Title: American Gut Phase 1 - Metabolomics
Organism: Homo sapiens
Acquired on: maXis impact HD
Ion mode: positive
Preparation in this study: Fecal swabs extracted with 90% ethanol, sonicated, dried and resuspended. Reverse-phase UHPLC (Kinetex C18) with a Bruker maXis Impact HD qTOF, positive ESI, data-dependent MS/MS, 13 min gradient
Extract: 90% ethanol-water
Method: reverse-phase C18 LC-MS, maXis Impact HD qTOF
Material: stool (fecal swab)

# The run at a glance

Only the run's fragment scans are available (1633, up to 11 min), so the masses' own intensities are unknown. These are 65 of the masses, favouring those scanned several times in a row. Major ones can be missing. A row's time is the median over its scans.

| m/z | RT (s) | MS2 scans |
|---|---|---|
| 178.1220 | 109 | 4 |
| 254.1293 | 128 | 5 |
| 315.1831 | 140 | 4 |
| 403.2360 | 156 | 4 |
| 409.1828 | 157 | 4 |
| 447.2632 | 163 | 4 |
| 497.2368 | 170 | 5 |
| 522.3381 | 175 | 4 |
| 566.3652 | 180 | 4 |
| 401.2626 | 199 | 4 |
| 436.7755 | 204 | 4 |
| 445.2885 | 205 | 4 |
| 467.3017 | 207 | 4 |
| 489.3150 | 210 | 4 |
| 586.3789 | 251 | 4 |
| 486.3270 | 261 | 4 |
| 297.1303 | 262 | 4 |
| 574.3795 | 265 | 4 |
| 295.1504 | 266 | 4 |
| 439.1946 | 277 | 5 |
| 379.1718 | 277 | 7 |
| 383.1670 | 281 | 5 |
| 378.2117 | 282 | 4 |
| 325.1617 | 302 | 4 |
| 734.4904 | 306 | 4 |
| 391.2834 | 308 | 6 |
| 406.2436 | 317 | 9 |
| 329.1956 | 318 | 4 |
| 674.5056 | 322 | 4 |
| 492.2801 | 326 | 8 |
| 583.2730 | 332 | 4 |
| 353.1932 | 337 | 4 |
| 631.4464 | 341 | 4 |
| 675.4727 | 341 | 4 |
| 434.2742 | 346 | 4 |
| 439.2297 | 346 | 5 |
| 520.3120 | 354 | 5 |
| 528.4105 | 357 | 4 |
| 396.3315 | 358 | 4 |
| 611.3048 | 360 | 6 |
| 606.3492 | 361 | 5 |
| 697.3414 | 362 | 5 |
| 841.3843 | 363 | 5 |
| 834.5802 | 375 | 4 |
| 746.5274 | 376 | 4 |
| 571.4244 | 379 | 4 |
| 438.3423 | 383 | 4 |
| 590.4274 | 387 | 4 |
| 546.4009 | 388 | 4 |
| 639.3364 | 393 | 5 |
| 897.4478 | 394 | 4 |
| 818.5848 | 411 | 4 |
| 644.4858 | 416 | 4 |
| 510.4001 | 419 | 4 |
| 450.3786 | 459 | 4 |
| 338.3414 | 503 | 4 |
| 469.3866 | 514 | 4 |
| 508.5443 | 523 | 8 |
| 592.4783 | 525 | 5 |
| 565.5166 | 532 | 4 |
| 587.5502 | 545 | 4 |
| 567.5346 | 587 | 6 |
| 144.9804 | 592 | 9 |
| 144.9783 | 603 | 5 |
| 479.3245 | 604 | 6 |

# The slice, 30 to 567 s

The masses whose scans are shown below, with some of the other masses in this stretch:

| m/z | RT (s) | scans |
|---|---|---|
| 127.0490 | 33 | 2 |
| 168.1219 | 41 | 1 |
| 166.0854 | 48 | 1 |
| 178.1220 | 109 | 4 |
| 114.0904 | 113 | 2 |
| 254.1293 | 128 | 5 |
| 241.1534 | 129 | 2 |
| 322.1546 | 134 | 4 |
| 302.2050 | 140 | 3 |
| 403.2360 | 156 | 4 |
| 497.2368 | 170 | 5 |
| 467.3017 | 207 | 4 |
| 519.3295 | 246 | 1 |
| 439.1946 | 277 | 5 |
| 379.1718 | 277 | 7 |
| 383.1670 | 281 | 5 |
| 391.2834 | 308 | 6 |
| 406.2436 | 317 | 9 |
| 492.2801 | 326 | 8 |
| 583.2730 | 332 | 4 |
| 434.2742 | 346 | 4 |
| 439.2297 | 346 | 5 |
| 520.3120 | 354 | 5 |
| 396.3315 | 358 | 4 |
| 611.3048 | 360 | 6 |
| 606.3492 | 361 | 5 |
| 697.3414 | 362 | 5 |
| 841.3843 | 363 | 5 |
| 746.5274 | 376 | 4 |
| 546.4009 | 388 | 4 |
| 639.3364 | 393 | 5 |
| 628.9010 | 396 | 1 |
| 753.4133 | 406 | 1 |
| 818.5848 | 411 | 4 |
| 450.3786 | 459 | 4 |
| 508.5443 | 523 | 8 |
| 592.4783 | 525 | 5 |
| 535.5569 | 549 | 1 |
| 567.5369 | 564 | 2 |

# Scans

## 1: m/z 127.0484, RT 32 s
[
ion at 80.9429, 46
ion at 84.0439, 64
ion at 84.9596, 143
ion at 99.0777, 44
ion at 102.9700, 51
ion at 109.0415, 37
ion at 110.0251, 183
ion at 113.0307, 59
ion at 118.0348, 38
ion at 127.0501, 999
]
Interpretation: Likely inorganic or metal-containing ion. A better scan would help confirm this. (p = 0.63)

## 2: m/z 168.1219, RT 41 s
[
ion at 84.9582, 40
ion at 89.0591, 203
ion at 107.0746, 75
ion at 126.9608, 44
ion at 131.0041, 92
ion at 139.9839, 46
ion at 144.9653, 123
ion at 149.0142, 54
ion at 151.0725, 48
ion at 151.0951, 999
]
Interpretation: Tentative composition C6H18NO4+. A better scan would help confirm this.

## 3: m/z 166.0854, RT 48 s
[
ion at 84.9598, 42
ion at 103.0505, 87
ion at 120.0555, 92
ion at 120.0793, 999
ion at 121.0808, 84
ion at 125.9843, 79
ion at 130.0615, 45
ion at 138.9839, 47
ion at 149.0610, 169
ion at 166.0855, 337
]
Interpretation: Tentative composition C9H12NO2+. A better scan would help confirm this.

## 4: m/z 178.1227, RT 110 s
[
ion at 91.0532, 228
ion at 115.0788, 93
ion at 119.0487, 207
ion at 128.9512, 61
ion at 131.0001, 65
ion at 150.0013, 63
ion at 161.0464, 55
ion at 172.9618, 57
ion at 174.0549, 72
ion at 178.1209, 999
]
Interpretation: Composition C11H16NO+; not identified further.

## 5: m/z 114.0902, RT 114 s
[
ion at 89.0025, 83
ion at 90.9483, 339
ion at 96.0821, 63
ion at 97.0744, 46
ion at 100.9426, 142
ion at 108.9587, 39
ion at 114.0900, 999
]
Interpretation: Likely inorganic or metal-containing ion. A better scan would help confirm this. (p = 0.64)

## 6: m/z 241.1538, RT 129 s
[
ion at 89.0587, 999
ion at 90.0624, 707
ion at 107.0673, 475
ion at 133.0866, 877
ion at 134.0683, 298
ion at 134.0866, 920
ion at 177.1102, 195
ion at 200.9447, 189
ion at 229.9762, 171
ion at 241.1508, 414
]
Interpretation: Tentative composition C12H21N2O3+. A better scan would help confirm this.

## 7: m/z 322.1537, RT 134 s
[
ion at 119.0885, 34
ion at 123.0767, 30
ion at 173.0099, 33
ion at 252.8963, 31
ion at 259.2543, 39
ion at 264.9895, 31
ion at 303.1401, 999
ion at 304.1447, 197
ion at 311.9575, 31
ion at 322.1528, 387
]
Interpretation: Tentative composition C19H20N3O2+. A better scan would help confirm this.

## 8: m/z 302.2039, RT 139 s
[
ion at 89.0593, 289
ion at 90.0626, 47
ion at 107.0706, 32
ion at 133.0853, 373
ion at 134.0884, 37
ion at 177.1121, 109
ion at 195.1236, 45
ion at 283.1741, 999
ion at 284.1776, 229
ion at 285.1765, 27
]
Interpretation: Likely magnesium adduct ion: MgC16H31O2Na+. (p = 0.53)

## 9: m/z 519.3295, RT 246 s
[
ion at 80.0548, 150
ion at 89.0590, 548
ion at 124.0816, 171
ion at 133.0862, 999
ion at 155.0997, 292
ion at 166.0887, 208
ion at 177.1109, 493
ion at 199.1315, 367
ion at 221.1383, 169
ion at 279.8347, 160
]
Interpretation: Fragments with one fitting formula: 133.0862 C6H13O3+, 89.0590 C4H9O2+.

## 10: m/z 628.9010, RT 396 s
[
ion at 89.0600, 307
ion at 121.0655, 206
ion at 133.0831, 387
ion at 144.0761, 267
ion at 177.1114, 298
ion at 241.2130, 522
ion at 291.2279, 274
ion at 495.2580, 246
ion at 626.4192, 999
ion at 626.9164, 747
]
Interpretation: Fragments with one fitting formula: 144.0761 C5H10N3O2+, 121.0655 C8H9O+, 89.0600 C4H9O2+.

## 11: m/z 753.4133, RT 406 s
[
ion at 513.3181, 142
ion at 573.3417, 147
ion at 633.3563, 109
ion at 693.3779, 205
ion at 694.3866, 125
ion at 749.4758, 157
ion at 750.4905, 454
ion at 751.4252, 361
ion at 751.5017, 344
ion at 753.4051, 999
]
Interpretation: Not annotated.

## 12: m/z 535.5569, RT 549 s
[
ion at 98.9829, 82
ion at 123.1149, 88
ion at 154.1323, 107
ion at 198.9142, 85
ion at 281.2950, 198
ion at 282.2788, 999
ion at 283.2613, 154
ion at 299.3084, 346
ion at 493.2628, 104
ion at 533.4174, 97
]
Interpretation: No annotation.

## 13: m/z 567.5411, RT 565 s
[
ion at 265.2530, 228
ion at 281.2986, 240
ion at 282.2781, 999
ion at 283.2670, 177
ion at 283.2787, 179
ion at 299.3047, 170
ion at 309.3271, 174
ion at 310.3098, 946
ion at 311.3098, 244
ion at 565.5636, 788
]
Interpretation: Not annotated.

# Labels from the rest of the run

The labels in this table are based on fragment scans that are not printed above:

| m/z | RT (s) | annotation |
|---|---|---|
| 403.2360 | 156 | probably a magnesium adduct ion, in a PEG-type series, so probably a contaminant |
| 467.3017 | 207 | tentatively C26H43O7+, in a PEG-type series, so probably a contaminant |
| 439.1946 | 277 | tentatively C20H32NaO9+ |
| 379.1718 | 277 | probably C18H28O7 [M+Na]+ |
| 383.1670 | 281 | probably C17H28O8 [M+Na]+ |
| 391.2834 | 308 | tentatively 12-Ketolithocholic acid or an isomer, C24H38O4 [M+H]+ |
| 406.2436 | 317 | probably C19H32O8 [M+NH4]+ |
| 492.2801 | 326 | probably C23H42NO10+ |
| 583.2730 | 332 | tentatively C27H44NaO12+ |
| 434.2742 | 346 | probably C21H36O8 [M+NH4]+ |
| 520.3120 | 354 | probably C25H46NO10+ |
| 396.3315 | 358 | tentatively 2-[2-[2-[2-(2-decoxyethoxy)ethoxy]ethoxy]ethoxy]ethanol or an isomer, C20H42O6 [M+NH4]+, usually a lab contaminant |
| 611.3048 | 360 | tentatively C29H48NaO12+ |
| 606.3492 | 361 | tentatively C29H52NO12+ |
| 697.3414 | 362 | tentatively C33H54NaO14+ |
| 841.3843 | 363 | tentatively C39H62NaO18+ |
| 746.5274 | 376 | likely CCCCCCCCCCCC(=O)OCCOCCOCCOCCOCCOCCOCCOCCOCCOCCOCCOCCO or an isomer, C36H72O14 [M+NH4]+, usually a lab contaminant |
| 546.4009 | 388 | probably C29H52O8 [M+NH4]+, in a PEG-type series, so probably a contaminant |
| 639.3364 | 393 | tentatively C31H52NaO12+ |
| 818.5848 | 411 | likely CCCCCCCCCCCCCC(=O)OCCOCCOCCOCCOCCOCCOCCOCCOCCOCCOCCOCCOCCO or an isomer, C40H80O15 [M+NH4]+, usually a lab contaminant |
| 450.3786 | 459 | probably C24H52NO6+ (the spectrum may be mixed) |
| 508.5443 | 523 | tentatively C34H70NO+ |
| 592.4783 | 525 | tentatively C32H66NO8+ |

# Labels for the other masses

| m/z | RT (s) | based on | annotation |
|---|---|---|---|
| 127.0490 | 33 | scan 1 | probably an inorganic or metal-containing ion |
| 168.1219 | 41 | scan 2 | tentatively C6H18NO4+ |
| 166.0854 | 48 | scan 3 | tentatively C9H12NO2+ |
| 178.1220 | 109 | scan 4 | probably C11H16NO+ |
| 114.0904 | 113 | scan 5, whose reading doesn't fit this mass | not assigned |
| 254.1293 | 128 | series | probably an ethoxylated polymer, one of a series with steps of C2H4O |
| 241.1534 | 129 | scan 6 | tentatively C12H21N2O3+ |
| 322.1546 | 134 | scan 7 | tentatively C19H20N3O2+ |
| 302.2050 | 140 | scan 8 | probably a magnesium adduct ion |
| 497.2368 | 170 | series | probably an ethoxylated polymer, one of a series with steps of C2H4O |
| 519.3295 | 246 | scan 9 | not assigned |
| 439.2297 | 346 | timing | probably [M+Na]+ of the molecule that gives 434.2742 (C21H36O8) |
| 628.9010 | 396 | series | probably an ethoxylated polymer, one of a series with steps of C2H4O |
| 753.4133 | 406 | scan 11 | not assigned |
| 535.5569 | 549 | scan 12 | not assigned |
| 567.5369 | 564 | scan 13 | not assigned |

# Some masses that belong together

- At 346 s, 2 masses probably come from one molecule, C21H36O8: 434.2742 [M+NH4]+ and 439.2297 [M+Na]+.